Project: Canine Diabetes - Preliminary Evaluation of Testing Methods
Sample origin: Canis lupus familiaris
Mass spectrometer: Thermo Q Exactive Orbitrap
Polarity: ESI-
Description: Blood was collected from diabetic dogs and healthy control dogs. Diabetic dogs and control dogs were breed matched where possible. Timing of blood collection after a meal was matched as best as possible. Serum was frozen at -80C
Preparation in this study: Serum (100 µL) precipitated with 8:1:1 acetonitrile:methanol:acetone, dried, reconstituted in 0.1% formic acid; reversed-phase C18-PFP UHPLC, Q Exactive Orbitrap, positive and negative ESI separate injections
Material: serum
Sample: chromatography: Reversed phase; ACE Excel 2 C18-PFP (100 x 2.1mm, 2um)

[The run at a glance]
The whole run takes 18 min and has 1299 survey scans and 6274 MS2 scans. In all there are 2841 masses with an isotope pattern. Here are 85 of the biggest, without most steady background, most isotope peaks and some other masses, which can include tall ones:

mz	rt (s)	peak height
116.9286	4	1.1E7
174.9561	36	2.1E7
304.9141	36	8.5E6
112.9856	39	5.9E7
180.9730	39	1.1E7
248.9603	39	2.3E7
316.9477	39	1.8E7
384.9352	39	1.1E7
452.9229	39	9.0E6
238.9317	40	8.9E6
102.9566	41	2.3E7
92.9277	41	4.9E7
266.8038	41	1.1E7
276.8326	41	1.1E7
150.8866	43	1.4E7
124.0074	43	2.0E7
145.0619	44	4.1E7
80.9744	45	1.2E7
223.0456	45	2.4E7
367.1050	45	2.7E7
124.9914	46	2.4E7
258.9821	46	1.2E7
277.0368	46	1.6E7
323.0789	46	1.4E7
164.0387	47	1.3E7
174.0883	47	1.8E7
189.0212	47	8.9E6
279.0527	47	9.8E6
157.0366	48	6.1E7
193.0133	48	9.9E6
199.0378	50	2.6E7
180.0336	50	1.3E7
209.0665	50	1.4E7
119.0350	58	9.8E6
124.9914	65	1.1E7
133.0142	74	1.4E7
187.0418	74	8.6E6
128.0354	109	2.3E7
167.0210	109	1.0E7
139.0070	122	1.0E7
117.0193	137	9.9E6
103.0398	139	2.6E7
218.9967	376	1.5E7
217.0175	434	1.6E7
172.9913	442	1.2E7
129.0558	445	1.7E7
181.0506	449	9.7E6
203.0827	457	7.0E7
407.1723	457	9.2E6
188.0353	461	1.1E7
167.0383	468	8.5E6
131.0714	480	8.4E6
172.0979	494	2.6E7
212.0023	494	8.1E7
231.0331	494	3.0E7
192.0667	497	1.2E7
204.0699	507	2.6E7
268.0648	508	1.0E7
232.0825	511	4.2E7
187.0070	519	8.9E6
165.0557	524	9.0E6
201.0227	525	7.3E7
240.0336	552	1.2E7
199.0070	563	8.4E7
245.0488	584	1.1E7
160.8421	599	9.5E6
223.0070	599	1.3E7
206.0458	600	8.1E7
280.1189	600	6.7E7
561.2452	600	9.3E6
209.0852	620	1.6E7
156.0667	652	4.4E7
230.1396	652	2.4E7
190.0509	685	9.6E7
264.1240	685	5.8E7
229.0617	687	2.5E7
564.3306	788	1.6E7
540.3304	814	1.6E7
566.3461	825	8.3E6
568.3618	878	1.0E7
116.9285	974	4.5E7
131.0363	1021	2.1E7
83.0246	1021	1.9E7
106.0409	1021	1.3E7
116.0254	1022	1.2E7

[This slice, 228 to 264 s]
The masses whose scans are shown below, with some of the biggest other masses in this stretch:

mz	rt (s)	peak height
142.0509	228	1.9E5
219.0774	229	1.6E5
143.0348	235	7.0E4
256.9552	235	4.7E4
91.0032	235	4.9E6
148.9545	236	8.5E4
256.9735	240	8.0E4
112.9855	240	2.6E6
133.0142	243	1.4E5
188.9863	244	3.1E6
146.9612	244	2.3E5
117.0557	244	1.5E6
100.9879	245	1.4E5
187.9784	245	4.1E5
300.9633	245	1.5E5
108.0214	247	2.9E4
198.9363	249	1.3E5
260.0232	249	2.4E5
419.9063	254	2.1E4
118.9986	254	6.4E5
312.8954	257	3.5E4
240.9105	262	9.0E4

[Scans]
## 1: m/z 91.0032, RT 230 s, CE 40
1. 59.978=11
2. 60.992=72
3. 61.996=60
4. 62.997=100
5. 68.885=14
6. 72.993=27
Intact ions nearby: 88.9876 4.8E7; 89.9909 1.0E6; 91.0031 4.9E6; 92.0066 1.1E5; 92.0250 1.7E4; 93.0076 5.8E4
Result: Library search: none. No formula scored well. Mass differences fit H2O to 72.993, CH2O to 60.992.

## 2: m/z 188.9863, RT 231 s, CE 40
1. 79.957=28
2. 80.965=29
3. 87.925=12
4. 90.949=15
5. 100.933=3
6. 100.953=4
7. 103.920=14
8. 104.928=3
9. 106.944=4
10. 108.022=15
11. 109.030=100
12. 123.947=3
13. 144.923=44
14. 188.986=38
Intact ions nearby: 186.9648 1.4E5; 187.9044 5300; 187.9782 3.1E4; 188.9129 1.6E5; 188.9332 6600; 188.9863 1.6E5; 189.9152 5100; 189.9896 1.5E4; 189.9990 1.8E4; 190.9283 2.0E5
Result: Ion C6H5O5S-, likely [M-H]- of C6H6O5S; structure open. Confidence 0.99.
Assigned peaks: 80.965: HO3S- | 108.022: C6H4O2-• | 109.030: C6H5O2- | 188.986: precursor
Candidates for C6H6O5S [M-H]-, with the chance of each: 23% Quinol sulfate, O=S(=O)(O)Oc1ccc(O)cc1 | 13% 1-hydroxy-6-oxocyclohexa-2,4-diene-1-sulfonic acid, O=C1C=CC=CC1(O)S(=O)(=O)O | 9% Pyrocatechol sulfate, O=S(=O)(O)Oc1ccccc1O | 5% 2,5-dioxocyclohex-3-ene-1-sulfonic acid, O=C1C=CC(=O)C(S(=O)(=O)O)C1 | 3% 1-hydroxy-4-oxocyclohexa-2,5-diene-1-sulfonic acid, O=C1C=CC(O)(S(=O)(=O)O)C=C1 | 47% something else

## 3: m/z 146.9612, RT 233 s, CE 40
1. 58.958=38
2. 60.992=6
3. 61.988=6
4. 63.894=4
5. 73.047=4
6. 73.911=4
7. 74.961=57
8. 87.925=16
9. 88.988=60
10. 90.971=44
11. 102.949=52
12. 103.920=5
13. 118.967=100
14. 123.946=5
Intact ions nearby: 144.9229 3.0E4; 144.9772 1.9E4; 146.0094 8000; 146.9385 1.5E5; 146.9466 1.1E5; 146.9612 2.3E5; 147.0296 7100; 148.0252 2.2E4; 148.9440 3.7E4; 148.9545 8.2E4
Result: Reads as inorganic or metal-containing ion. Confidence 0.80. The spectrum may be mixed.

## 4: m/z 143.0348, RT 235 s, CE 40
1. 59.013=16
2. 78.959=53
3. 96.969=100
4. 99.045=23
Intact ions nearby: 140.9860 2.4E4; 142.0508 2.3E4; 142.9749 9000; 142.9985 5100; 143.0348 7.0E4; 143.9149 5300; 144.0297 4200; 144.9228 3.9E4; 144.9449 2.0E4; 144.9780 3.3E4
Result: Ion formula probably C6H7O4-. Much of the strong signal is not assigned to this ion.

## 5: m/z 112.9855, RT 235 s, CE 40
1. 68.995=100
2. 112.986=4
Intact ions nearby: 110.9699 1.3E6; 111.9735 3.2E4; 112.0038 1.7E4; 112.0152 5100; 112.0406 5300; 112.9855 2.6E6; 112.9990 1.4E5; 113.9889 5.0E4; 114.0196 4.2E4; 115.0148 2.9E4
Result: [M-H]- of C2HF3O2, probably Trifluoroacetic acid, O=C(O)C(F)(F)F. Confidence 0.77. Class: Carboxylic acids and derivatives. This scan alone may not settle the call.
Assigned peaks: 68.995: CF3- | 112.986: precursor
Candidates for C2HF3O2 [M-H]-, with the chance of each: 77% Trifluoroacetic acid, O=C(O)C(F)(F)F | 23% something else

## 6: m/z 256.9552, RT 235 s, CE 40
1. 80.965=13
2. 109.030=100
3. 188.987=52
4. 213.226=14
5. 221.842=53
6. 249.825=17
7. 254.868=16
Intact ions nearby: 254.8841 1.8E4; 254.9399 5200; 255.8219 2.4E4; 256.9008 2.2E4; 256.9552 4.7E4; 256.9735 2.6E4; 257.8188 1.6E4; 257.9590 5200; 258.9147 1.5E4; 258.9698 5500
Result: Reads as inorganic or metal-containing ion. Confidence 0.65. The spectrum may be mixed.

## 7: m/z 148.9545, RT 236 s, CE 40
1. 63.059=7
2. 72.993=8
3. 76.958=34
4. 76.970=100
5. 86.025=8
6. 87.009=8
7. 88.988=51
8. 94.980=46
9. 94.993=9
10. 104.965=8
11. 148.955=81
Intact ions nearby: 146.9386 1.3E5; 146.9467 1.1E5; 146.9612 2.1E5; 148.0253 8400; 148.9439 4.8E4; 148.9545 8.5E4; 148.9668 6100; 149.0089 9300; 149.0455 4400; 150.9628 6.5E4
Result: Reads as inorganic or metal-containing ion. Confidence 0.80.

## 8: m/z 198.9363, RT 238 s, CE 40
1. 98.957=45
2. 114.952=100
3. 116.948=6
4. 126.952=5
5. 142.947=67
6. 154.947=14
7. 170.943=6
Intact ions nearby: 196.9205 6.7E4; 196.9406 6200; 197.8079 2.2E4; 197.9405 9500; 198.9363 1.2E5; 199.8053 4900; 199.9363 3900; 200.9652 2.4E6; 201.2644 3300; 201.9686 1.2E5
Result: Reads as inorganic or metal-containing ion. Confidence 0.80.

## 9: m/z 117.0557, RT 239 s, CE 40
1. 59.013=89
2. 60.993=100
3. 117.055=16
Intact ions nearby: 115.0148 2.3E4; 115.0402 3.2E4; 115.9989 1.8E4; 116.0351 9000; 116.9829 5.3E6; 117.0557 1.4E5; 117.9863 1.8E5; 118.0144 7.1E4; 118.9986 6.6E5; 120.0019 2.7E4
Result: Composition C5H9O3-; not identified further. Confidence 1.00.
Assigned peaks: 59.013: C2H3O2- | 60.993: CHO3- | 117.055: precursor

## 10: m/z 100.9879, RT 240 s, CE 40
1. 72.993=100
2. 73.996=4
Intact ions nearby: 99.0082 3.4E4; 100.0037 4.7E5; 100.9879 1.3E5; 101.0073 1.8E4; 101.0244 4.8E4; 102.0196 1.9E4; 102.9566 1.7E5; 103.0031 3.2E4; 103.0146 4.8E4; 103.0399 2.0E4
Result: Ion C3HO4-, likely [M-H]- of C3H2O4; structure open. Confidence 0.93.
Assigned peaks: 72.993: C2HO3-
Candidates, with the chance of each: 13% 4-hydroxyoxetane-2,3-dione, O=C1OC(O)C1=O as [M-H]- | 9% 2,3-Dioxopropanoic acid, O=CC(=O)C(=O)O as [M-H]- | 6% 2,5,6-trioxatricyclo[2.1.1.01,4]hexan-3-ol, OC1OC23OC12O3 as [M-H]- | 4% formyl 2-oxoacetate, O=COC(=O)C=O as [M-H]- | 3% Tartronic acid, O=C(O)C(O)C(=O)O as [M-H-H2O]- | 65% something else

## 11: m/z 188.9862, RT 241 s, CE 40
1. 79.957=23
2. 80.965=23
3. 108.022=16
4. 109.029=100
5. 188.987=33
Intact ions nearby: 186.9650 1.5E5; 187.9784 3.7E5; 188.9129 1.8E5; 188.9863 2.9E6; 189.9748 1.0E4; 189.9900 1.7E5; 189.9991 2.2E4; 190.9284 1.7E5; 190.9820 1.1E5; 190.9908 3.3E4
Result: Composition C6H5O5S-; not identified further. Confidence 1.00.
Assigned peaks: 80.965: HO3S- | 108.022: C6H4O2-• | 109.029: C6H5O2- | 188.987: precursor

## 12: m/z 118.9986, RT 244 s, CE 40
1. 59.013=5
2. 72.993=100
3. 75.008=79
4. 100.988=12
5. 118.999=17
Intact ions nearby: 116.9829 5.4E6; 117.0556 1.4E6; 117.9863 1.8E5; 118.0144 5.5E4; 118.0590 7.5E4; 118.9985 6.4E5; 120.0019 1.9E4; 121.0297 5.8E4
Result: Composition C3H3O5-; not identified further. Confidence 1.00.
Assigned peaks: 72.993: C2HO3- | 75.008: C2H3O3- | 100.988: C3HO4- | 118.999: precursor

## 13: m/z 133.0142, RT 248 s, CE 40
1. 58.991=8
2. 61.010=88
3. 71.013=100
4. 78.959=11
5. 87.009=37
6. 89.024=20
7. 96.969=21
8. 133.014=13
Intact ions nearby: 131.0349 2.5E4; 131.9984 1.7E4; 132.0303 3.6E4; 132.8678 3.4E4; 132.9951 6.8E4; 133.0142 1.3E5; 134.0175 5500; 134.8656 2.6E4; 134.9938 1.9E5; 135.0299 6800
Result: Composition C4H5O5-; not identified further. Confidence 1.00.
Assigned peaks: 71.013: C3H3O2- | 87.009: C3H3O3- | 89.024: C3H5O3- | 133.014: precursor

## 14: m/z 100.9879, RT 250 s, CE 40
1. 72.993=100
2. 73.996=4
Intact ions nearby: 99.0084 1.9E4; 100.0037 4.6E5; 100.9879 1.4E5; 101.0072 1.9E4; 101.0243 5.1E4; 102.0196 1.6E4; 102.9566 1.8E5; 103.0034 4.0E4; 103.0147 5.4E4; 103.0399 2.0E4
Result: Ion C3HO4-, likely [M-H]- of C3H2O4; structure open. Confidence 0.93.
Assigned peaks: 72.993: C2HO3-
Candidates, with the chance of each: 13% 4-hydroxyoxetane-2,3-dione, O=C1OC(O)C1=O as [M-H]- | 9% 2,3-Dioxopropanoic acid, O=CC(=O)C(=O)O as [M-H]- | 6% 2,5,6-trioxatricyclo[2.1.1.01,4]hexan-3-ol, OC1OC23OC12O3 as [M-H]- | 4% formyl 2-oxoacetate, O=COC(=O)C=O as [M-H]- | 3% Tartronic acid, O=C(O)C(O)C(=O)O as [M-H-H2O]- | 65% something else

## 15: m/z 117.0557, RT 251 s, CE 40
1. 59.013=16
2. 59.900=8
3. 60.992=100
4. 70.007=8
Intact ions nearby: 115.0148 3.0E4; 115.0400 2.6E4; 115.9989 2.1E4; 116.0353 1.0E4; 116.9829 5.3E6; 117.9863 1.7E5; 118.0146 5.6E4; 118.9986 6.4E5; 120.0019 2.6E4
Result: Composition C5H9O3-; not identified further. Confidence 0.99.
Assigned peaks: 59.013: C2H3O2- | 60.992: CHO3-

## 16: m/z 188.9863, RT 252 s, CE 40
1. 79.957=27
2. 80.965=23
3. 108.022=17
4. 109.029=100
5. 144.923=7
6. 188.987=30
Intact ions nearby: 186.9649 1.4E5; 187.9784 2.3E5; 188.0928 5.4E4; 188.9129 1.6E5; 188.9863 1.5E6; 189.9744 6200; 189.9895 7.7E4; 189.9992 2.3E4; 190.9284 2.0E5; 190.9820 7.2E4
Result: Ion C6H5O5S-, likely [M-H]- of C6H6O5S; structure open. Confidence 1.00.
Assigned peaks: 80.965: HO3S- | 108.022: C6H4O2-• | 109.029: C6H5O2- | 188.987: precursor
Candidates for C6H6O5S [M-H]-, with the chance of each: 23% Quinol sulfate, O=S(=O)(O)Oc1ccc(O)cc1 | 13% 1-hydroxy-6-oxocyclohexa-2,4-diene-1-sulfonic acid, O=C1C=CC=CC1(O)S(=O)(=O)O | 9% Pyrocatechol sulfate, O=S(=O)(O)Oc1ccccc1O | 5% 2,5-dioxocyclohex-3-ene-1-sulfonic acid, O=C1C=CC(=O)C(S(=O)(=O)O)C1 | 3% 1-hydroxy-4-oxocyclohexa-2,5-diene-1-sulfonic acid, O=C1C=CC(O)(S(=O)(=O)O)C=C1 | 47% something else

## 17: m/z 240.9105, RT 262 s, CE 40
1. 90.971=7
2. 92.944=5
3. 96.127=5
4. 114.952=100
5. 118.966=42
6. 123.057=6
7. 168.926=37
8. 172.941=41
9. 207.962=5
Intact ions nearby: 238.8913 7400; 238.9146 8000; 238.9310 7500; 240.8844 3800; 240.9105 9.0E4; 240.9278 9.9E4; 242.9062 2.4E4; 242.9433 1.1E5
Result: Reads as inorganic or metal-containing ion. Confidence 0.80. The spectrum may be mixed.

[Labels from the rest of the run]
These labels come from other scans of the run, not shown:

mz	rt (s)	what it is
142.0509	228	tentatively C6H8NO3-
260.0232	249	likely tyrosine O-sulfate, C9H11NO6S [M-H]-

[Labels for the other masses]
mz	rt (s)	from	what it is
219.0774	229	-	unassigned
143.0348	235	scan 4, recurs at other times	tentatively C6H7O4- (the spectrum may be mixed) (perhaps background, or a peak's tail)
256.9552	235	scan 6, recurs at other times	probably an inorganic or metal-containing ion (perhaps background, or a peak's tail)
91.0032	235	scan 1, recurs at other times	unassigned (perhaps background, or a peak's tail)
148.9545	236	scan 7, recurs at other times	probably an inorganic or metal-containing ion (perhaps background, or a peak's tail)
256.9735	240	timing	probably [M-H+HCOONa]- of the molecule that gives 188.9863 (C6H6O5S)
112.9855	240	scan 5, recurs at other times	likely Trifluoroacetic acid, C2HF3O2 [M-H]-, usually a lab contaminant (perhaps background, or a peak's tail)
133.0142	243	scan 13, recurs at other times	C4H5O5- (perhaps background, or a peak's tail)
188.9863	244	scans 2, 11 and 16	probably C6H6O5S [M-H]-
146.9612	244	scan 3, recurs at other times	probably an inorganic or metal-containing ion (perhaps background, or a peak's tail)
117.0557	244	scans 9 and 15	C5H9O3-
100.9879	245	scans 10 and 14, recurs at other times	probably C3H2O4 [M-H]- (perhaps background, or a peak's tail)
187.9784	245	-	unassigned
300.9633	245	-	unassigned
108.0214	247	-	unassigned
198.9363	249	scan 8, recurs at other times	probably an inorganic or metal-containing ion (perhaps background, or a peak's tail)
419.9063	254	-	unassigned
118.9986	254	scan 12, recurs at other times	C3H3O5- (perhaps background, or a peak's tail)
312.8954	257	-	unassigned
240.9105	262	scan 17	probably an inorganic or metal-containing ion

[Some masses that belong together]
- At 244 s, 2 masses probably come from one molecule, C6H6O5S: 188.9863 [M-H]- and 256.9735 [M-H+HCOONa]-.